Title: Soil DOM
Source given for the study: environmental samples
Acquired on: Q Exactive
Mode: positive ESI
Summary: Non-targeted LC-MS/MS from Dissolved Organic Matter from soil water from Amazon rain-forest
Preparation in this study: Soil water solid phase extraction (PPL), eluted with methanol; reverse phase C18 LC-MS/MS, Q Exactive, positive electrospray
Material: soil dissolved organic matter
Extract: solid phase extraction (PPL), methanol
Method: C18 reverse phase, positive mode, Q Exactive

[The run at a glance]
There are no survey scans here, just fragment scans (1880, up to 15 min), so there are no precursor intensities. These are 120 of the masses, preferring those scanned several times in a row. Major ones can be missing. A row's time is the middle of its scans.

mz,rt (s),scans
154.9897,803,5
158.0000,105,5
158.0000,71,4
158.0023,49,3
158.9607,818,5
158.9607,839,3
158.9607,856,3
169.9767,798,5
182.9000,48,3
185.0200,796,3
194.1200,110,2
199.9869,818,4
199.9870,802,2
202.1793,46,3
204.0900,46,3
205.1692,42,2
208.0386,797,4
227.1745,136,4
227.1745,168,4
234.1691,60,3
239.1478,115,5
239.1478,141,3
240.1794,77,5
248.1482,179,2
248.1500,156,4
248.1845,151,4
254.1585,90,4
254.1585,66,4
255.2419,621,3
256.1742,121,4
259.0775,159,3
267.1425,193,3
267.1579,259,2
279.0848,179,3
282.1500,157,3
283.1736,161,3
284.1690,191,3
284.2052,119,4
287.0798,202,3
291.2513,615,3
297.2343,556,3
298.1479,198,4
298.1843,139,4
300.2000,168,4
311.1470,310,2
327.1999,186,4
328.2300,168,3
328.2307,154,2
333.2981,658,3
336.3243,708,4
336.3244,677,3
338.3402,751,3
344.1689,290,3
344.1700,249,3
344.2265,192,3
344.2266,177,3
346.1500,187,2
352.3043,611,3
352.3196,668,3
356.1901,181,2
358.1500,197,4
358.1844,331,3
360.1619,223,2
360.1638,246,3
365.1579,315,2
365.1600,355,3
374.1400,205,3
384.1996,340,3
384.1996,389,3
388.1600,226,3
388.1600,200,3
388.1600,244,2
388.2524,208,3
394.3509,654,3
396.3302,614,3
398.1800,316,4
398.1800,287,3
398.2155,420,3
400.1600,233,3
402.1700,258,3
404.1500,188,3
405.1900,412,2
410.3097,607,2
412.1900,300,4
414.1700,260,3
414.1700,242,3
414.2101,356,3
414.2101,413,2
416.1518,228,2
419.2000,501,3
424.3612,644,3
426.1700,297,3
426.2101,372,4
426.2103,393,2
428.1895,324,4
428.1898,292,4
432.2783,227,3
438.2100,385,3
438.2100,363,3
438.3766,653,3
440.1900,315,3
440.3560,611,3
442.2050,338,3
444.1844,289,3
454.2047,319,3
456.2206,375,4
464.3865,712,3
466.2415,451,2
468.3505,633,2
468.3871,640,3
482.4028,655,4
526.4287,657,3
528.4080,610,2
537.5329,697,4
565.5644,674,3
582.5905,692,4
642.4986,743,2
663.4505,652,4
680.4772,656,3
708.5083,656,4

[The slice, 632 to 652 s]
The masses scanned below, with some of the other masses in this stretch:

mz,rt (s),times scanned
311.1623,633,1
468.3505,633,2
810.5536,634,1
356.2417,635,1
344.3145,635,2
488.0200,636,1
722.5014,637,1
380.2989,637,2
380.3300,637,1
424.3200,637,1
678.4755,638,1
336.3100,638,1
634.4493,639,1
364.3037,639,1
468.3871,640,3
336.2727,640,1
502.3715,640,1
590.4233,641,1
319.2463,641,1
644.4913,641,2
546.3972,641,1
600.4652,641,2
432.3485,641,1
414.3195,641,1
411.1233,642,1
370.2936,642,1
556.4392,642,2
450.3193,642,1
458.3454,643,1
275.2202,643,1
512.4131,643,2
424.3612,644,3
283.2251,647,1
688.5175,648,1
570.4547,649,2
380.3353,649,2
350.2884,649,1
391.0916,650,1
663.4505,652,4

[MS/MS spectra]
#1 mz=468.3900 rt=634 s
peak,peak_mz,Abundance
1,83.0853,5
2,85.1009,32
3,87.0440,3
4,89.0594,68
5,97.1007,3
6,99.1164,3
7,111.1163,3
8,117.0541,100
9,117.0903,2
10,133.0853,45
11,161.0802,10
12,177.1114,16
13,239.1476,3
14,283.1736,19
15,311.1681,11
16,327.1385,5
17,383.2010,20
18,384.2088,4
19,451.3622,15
Small ions: 161.0802 C7H13O4+, 133.0853 C6H13O3+, 117.0541 C5H9O3+, 89.0594 C4H9O2+, 85.1009 C6H13+, 83.0853 C6H11+.

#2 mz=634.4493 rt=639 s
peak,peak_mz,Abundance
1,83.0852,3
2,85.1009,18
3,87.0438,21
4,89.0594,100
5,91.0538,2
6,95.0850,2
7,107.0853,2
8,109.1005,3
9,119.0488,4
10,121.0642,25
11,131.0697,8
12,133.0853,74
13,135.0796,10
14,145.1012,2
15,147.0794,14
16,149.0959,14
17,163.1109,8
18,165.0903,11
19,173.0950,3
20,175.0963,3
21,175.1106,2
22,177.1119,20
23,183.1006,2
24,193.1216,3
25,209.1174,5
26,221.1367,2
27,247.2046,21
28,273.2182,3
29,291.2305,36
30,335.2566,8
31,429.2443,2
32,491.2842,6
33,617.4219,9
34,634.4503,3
Putatively Nonoxynol-9 (C33H60O10, [M+NH4]+): CCCCCCCCCc1ccc(OCCOCCOCCOCCOCCOCCOCCOCCOCCO)cc1.
Peak formulas, by exact mass: m/z 85.1009 C6H13+ (piece *CCCCCC); m/z 87.0438 C4H7O2+; m/z 89.0594 C4H9O2+ (piece *CCOCCO); m/z 91.0538 C7H7+ benzyl/tropylium; m/z 119.0488 C8H7O+; m/z 121.0642 C8H9O+; m/z 131.0697 C6H11O3+; m/z 133.0853 C6H13O3+ (piece *CCOCCOCCO); m/z 135.0796 C9H11O+; m/z 147.0794 C10H11O+; m/z 149.0959 C10H13O+; m/z 163.1109 C11H15O+; m/z 165.0903 C10H13O2+; m/z 175.0963 C8H15O4+; m/z 177.1119 C8H17O4+ (piece *CCOCCOCCOCCO); m/z 193.1216 C12H17O2+; m/z 209.1174 C12H17O3+; m/z 221.1367 C10H21O5+ (piece *CCOCCOCCOCCOCCO); m/z 247.2046 C17H27O+ (piece *CCOc1ccc(CCCCCCCCC)cc1); m/z 291.2305 C19H31O2+ (piece *CCOCCOc1ccc(CCCCCCCCC)cc1); m/z 335.2566 C21H35O3+ (piece *CCOCCOCCOc1ccc(CCCCCCCCC)cc1); m/z 491.2842 C24H43O10+ (piece *c1ccc(OCCOCCOCCOCCOCCOCCOCCOCCOCCO)cc1); m/z 617.4219 C33H61O10+ (NH3 lost); m/z 634.4503 C33H64NO10+ (precursor)

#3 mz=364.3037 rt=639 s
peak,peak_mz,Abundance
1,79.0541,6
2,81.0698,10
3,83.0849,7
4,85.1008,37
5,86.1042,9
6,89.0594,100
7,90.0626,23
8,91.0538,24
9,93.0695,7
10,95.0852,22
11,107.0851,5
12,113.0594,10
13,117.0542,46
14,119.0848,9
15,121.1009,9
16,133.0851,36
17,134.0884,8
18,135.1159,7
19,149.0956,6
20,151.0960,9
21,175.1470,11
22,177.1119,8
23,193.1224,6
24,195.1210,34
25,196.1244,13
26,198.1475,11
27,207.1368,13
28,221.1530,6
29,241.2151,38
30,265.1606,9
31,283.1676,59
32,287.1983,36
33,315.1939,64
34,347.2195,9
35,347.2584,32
Small ions: 151.0960 C6H15O4+, 149.0956 C10H13O+, 135.1159 C10H15+, 133.0851 C6H13O3+, 121.1009 C9H13+, 119.0848 C9H11+, 117.0542 C5H9O3+, 113.0594 C6H9O2+, 107.0851 C8H11+, 95.0852 C7H11+, 93.0695 C7H9+, 91.0538 C7H7+, 89.0594 C4H9O2+, 85.1008 C6H13+, 83.0849 C6H11+, 81.0698 C6H9+, 79.0541 C6H7+.

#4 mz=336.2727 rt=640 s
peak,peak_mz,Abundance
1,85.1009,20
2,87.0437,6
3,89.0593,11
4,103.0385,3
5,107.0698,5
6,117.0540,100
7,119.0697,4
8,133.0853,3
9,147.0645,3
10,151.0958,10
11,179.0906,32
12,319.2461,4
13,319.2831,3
C17H38NO5+; most likely C17H34O5 as [M+NH4]+. No structure assigned.
Ranked candidates for C17H34O5 [M+NH4]+: methyl 2-[2-(2-decoxyethoxy)ethoxy]acetate, CCCCCCCCCCOCCOCCOCC(=O)OC 0.22; other 0.78
Peak formulas, by exact mass: m/z 85.1009 C6H13+; m/z 87.0437 C4H7O2+; m/z 107.0698 C4H11O3+; m/z 117.0540 C5H9O3+; m/z 119.0697 C5H11O3+; m/z 151.0958 C6H15O4+; m/z 179.0906 C7H15O5+; m/z 319.2461 C17H35O5+ (NH3 lost)

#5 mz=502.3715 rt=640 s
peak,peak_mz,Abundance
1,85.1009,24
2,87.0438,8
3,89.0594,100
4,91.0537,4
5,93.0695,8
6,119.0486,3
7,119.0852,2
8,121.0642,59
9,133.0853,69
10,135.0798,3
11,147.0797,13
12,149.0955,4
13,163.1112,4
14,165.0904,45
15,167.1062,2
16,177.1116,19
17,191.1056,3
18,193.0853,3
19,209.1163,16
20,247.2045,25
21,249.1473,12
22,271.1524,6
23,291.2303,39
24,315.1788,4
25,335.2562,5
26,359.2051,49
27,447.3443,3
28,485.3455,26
C27H52NO7+; most likely C27H48O7 as [M+NH4]+. No structure assigned. Class: Benzene and substituted derivatives.
Ranked candidates for C27H48O7 [M+NH4]+: CCCCCCC(C)(C)c1ccc(OCCOCCOCCOCCOCCOCCO)cc1 0.21; CCCCCCCCCc1ccc(OCCOCCOCCOCCOCCOCCO)cc1 0.14; other 0.65
Peak formulas, by exact mass: m/z 85.1009 C6H13+; m/z 87.0438 C4H7O2+; m/z 91.0537 C7H7+; m/z 93.0695 C7H9+; m/z 121.0642 C8H9O+; m/z 147.0797 C10H11O+; m/z 149.0955 C10H13O+; m/z 165.0904 C10H13O2+; m/z 209.1163 C12H17O3+; m/z 247.2045 C17H27O+; m/z 249.1473 C15H21O3+; m/z 271.1524 C14H23O5+; m/z 315.1788 C16H27O6+; m/z 359.2051 C18H31O7+; m/z 485.3455 C27H49O7+ (NH3 lost)

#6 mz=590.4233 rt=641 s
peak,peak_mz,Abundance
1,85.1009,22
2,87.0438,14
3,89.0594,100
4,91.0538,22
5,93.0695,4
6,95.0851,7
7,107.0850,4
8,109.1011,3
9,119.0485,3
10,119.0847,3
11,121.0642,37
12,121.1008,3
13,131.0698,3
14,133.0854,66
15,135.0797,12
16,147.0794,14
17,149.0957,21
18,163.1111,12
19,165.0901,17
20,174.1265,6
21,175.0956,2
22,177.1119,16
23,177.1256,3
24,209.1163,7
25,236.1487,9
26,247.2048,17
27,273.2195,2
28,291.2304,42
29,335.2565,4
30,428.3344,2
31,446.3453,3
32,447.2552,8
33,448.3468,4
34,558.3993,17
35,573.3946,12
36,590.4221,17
Tentatively CCCCCCCCCc1ccc(OCCOCCOCCOCCOCCOCCOCCOCCO)cc1 or a related isomer (C31H56O9, [M+NH4]+).
Ranked candidates for C31H56O9 [M+NH4]+: CCCCCCCCCc1ccc(OCCOCCOCCOCCOCCOCCOCCOCCO)cc1 0.30; CCCCCCC(C)(C)c1ccc(OCCOCCOCCOCCOCCOCCOCCOCCO)cc1 0.20; other 0.50
Peak formulas, by exact mass: m/z 85.1009 C6H13+; m/z 87.0438 C4H7O2+; m/z 91.0538 C7H7+; m/z 95.0851 C7H11+; m/z 121.0642 C8H9O+; m/z 135.0797 C9H11O+; m/z 147.0794 C10H11O+; m/z 149.0957 C10H13O+; m/z 163.1111 C11H15O+; m/z 165.0901 C10H13O2+; m/z 174.1265 C12H16N+; m/z 209.1163 C12H17O3+; m/z 236.1487 C10H22NO5+; m/z 247.2048 C17H27O+; m/z 291.2304 C19H31O2+; m/z 558.3993 C30H56NO8+ (CH4O lost); m/z 590.4221 C31H60NO9+ (precursor)

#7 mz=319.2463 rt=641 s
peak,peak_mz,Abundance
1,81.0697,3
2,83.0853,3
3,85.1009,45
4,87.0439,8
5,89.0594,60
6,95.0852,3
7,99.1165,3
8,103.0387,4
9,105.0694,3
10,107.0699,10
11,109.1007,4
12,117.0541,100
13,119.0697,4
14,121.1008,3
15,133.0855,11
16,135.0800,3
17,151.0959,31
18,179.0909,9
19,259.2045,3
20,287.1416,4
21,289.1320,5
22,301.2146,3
Comes out with scan 4, and together they fit one molecule, C17H34O5, as [M+NH4]+ there and [M+H]+ here. So this ion is probably C17H35O5+.
Ranked candidates for C17H34O5 [M+H]+: methyl 2-[2-(2-decoxyethoxy)ethoxy]acetate, CCCCCCCCCCOCCOCCOCC(=O)OC 0.17; other 0.83
Peak formulas, by exact mass: m/z 85.1009 C6H13+; m/z 87.0439 C4H7O2+; m/z 107.0699 C4H11O3+; m/z 109.1007 C8H13+; m/z 117.0541 C5H9O3+; m/z 151.0959 C6H15O4+; m/z 179.0909 C7H15O5+

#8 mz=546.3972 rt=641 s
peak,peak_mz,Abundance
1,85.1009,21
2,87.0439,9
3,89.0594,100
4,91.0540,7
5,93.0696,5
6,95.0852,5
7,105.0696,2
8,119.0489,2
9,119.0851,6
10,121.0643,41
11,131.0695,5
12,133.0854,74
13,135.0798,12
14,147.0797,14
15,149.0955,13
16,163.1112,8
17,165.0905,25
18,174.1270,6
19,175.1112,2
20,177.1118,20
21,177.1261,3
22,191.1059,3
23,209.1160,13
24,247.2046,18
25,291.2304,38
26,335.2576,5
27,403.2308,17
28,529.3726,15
Tentatively CCCCCCCCCc1ccc(OCCOCCOCCOCCOCCOCCOCCO)cc1 or a related isomer (C29H52O8, [M+NH4]+).
Ranked candidates for C29H52O8 [M+NH4]+: CCCCCCCCCc1ccc(OCCOCCOCCOCCOCCOCCOCCO)cc1 0.22; CCCCCCC(C)(C)c1ccc(OCCOCCOCCOCCOCCOCCOCCO)cc1 0.18; other 0.60
Peak formulas, by exact mass: m/z 85.1009 C6H13+; m/z 87.0439 C4H7O2+; m/z 91.0540 C7H7+; m/z 93.0696 C7H9+; m/z 95.0852 C7H11+; m/z 119.0851 C9H11+; m/z 121.0643 C8H9O+; m/z 131.0695 C6H11O3+; m/z 135.0798 C9H11O+; m/z 147.0797 C10H11O+; m/z 149.0955 C10H13O+; m/z 163.1112 C11H15O+; m/z 165.0905 C10H13O2+; m/z 174.1270 C12H16N+; m/z 209.1160 C12H17O3+; m/z 247.2046 C17H27O+; m/z 291.2304 C19H31O2+; m/z 403.2308 C20H35O8+; m/z 529.3726 C29H53O8+ (NH3 lost)

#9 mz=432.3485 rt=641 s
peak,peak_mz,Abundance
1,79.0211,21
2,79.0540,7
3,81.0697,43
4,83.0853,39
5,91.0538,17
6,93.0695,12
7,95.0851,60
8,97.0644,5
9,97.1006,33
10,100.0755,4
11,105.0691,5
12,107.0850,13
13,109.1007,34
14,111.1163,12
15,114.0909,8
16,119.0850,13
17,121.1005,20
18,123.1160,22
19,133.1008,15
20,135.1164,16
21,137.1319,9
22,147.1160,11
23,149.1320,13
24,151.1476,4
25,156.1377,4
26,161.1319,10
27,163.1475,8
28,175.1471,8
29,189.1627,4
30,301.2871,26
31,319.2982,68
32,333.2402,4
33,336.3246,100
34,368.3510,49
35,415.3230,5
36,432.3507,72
Tentative composition C24H50NO3S+.
Peak formulas, by exact mass: m/z 79.0211 C2H7OS+; m/z 79.0540 C6H7+; m/z 81.0697 C6H9+; m/z 83.0853 C6H11+; m/z 91.0538 C7H7+; m/z 93.0695 C7H9+; m/z 95.0851 C7H11+; m/z 97.0644 C6H9O+; m/z 97.1006 C7H13+; m/z 100.0755 C5H10NO+; m/z 105.0691 C8H9+; m/z 107.0850 C8H11+; m/z 109.1007 C8H13+; m/z 111.1163 C8H15+; m/z 114.0909 C6H12NO+; m/z 119.0850 C9H11+; m/z 121.1005 C9H13+; m/z 123.1160 C9H15+; m/z 133.1008 C10H13+; m/z 135.1164 C10H15+; m/z 137.1319 C10H17+; m/z 147.1160 C11H15+; m/z 149.1320 C11H17+; m/z 161.1319 C12H17+; m/z 163.1475 C12H19+; m/z 175.1471 C13H19+; m/z 189.1627 C14H21+; m/z 301.2871 C22H37+; m/z 319.2982 C22H39O+; m/z 336.3246 C22H42NO+; m/z 368.3510 C23H46NO2+ (CH4OS lost); m/z 415.3230 C24H47O3S+ (NH3 lost); m/z 432.3507 C24H50NO3S+ (precursor)

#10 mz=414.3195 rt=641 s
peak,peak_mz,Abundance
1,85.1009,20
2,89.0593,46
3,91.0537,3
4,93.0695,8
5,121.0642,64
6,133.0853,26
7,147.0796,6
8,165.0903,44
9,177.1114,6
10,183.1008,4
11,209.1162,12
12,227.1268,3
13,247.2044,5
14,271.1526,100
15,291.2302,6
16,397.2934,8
C23H44NO5+; most likely C23H40O5 as [M+NH4]+. No structure assigned.
Peak formulas, by exact mass: m/z 85.1009 C6H13+; m/z 93.0695 C7H9+; m/z 121.0642 C8H9O+; m/z 147.0796 C10H11O+; m/z 165.0903 C10H13O2+; m/z 183.1008 C10H15O3+; m/z 209.1162 C12H17O3+; m/z 271.1526 C14H23O5+; m/z 397.2934 C23H41O5+ (NH3 lost)

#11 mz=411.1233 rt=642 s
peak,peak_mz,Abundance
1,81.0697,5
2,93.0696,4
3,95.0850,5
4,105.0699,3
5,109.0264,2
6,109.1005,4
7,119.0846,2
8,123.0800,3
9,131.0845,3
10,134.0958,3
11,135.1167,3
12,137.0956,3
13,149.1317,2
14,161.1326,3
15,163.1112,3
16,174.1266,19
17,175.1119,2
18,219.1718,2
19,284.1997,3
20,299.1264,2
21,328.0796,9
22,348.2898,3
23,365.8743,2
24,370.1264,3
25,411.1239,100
Small ions: 174.1266 C12H16N+, 163.1112 C11H15O+, 149.1317 C11H17+, 137.0956 C9H13O+, 135.1167 C10H15+, 134.0958 C9H12N+, 131.0845 C10H11+, 123.0800 C8H11O+, 119.0846 C9H11+, 109.1005 C8H13+, 105.0699 C8H9+, 95.0850 C7H11+, 93.0696 C7H9+, 81.0697 C6H9+.

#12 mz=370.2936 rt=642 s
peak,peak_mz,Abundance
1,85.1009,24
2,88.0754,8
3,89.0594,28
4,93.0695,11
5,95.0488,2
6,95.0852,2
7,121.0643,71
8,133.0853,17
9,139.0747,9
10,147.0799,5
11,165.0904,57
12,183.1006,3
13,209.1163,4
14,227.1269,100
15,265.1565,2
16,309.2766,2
Composition C21H40NO4+; not identified further.
Peak formulas, by exact mass: m/z 85.1009 C6H13+; m/z 93.0695 C7H9+; m/z 121.0643 C8H9O+; m/z 139.0747 C8H11O2+; m/z 147.0799 C10H11O+; m/z 165.0904 C10H13O2+; m/z 227.1269 C12H19O4+

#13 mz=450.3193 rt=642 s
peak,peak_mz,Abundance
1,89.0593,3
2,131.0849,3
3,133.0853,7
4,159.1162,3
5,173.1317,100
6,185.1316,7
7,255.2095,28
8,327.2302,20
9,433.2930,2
Composition C26H44NO5+; not identified further.
Peak formulas, by exact mass: m/z 173.1317 C13H17+; m/z 185.1316 C14H17+; m/z 255.2095 C19H27+

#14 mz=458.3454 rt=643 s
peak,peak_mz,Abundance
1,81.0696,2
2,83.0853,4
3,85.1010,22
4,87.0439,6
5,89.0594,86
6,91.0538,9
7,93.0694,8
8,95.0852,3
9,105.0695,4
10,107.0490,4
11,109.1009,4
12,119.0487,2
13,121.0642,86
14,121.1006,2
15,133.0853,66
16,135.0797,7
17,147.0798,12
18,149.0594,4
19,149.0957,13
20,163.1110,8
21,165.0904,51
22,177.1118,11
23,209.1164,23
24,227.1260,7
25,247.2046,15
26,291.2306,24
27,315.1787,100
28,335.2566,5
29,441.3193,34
C25H48NO6+; most likely C25H44O6 as [M+NH4]+. No structure assigned.
Ranked candidates for C25H44O6 [M+NH4]+: CCCCCCC(C)(C)c1ccc(OCCOCCOCCOCCOCCO)cc1 0.28; CCCCCCCCCc1ccc(OCCOCCOCCOCCOCCO)cc1 0.14; other 0.58
Peak formulas, by exact mass: m/z 85.1010 C6H13+; m/z 87.0439 C4H7O2+; m/z 91.0538 C7H7+; m/z 93.0694 C7H9+; m/z 105.0695 C8H9+; m/z 107.0490 C7H7O+; m/z 109.1009 C8H13+; m/z 121.0642 C8H9O+; m/z 135.0797 C9H11O+; m/z 147.0798 C10H11O+; m/z 149.0594 C9H9O2+; m/z 149.0957 C10H13O+; m/z 163.1110 C11H15O+; m/z 165.0904 C10H13O2+; m/z 209.1164 C12H17O3+; m/z 227.1260 C12H19O4+; m/z 247.2046 C17H27O+; m/z 315.1787 C16H27O6+; m/z 441.3193 C25H45O6+ (NH3 lost)

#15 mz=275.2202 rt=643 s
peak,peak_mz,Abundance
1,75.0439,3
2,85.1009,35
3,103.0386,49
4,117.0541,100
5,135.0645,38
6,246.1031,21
C15H31O4+; most likely C15H30O4 as [M+H]+. No structure assigned.
Peak formulas, by exact mass: m/z 85.1009 C6H13+; m/z 103.0386 C4H7O3+; m/z 117.0541 C5H9O3+; m/z 135.0645 C5H11O4+

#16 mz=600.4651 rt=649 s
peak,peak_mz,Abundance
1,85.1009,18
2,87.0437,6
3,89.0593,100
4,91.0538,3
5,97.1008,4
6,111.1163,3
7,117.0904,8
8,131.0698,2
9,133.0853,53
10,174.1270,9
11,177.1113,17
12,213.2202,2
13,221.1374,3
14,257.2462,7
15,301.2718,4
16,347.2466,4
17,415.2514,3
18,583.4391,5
C30H66NO10+; most likely C30H62O10 as [M+NH4]+. No structure assigned. Class: Organooxygen compounds.
Ranked candidates for C30H62O10 [M+NH4]+: CCCCCCCCCCOCC(C)OCC(C)OCCOCCOCCOCCOCCOCCOCCO 0.51; Polidocanol, CCCCCCCCCCCCOCCOCCOCCOCCOCCOCCOCCOCCOCCO 0.03; other 0.46
Peak formulas, by exact mass: m/z 85.1009 C6H13+; m/z 87.0437 C4H7O2+; m/z 89.0593 C4H9O2+; m/z 97.1008 C7H13+; m/z 117.0904 C6H13O2+; m/z 133.0853 C6H13O3+; m/z 174.1270 C12H16N+; m/z 177.1113 C8H17O4+; m/z 257.2462 C16H33O2+; m/z 301.2718 C18H37O3+; m/z 583.4391 C30H63O10+ (NH3 lost)

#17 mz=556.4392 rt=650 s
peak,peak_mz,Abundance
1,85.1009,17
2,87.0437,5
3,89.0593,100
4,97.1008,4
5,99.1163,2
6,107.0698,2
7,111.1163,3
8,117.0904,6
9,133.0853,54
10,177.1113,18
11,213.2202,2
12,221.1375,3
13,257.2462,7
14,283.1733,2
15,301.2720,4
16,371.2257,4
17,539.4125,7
Tentatively Octaethylene glycol monododecyl ether, CCCCCCCCCCCCOCCOCCOCCOCCOCCOCCOCCOCCO or a related isomer (C28H58O9, [M+NH4]+).
Peak formulas, by exact mass: m/z 85.1009 C6H13+; m/z 87.0437 C4H7O2+; m/z 89.0593 C4H9O2+; m/z 97.1008 C7H13+; m/z 117.0904 C6H13O2+; m/z 133.0853 C6H13O3+; m/z 177.1113 C8H17O4+; m/z 257.2462 C16H33O2+; m/z 371.2257 C16H35O9+; m/z 539.4125 C28H59O9+ (NH3 lost)

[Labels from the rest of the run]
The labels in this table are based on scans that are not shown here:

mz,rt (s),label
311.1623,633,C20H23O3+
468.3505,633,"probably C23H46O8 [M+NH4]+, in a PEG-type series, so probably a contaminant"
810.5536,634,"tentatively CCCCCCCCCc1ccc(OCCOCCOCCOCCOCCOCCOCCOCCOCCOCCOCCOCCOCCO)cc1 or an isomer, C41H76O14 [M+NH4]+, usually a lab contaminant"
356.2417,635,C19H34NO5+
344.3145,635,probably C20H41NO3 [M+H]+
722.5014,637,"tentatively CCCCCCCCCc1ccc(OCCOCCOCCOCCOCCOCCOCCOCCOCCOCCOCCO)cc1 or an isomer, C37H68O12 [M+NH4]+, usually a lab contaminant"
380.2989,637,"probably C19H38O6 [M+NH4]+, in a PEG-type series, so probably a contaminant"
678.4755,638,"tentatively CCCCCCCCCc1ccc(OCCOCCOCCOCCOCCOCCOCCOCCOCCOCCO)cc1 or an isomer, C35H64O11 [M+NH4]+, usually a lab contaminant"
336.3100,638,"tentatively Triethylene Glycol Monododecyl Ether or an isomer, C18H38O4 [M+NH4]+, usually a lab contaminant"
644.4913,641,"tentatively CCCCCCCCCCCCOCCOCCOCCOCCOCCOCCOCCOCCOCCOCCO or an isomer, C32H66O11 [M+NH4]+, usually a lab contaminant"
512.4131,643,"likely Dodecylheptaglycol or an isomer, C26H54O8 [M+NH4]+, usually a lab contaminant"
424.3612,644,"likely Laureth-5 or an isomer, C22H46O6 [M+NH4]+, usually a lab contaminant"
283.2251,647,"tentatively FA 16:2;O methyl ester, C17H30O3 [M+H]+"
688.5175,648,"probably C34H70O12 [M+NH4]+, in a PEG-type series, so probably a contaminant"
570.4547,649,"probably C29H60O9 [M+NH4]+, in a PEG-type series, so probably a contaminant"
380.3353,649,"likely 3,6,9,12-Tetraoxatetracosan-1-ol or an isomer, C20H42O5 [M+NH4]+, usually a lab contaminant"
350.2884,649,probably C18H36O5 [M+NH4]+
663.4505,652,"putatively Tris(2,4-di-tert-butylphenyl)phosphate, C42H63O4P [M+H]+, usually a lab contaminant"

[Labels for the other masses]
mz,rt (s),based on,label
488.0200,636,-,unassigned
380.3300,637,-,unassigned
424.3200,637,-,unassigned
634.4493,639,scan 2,"putatively Nonoxynol-9, C33H60O10 [M+NH4]+, usually a lab contaminant"
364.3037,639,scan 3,unassigned
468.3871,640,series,"probably a PEG-type polymer or detergent, in a series 44.026 Da apart in neutral mass"
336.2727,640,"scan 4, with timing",probably [M+NH4]+ of the molecule that gives 319.2463 (C17H34O5)
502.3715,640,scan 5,"probably C27H48O7 [M+NH4]+, in a PEG-type series, so probably a contaminant"
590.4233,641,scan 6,"tentatively CCCCCCCCCc1ccc(OCCOCCOCCOCCOCCOCCOCCOCCO)cc1 or an isomer, C31H56O9 [M+NH4]+, usually a lab contaminant"
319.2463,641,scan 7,probably C17H34O5 [M+H]+
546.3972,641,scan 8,"tentatively CCCCCCCCCc1ccc(OCCOCCOCCOCCOCCOCCOCCO)cc1 or an isomer, C29H52O8 [M+NH4]+, usually a lab contaminant"
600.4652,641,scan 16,"probably C30H62O10 [M+NH4]+, in a PEG-type series, so probably a contaminant"
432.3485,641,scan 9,tentatively C24H50NO3S+
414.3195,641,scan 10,"probably C23H40O5 [M+NH4]+, in a PEG-type series, so probably a contaminant"
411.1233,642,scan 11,unassigned
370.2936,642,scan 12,"C21H40NO4+, in a PEG-type series, so probably a contaminant"
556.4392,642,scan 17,"tentatively Octaethylene glycol monododecyl ether or an isomer, C28H58O9 [M+NH4]+, usually a lab contaminant"
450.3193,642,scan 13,C26H44NO5+
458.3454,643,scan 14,"probably C25H44O6 [M+NH4]+, in a PEG-type series, so probably a contaminant"
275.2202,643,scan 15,probably C15H30O4 [M+H]+
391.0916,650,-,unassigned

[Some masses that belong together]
- At 641 s, 2 masses probably come from one molecule, C17H34O5: 319.2463 [M+H]+ and 336.2727 [M+NH4]+.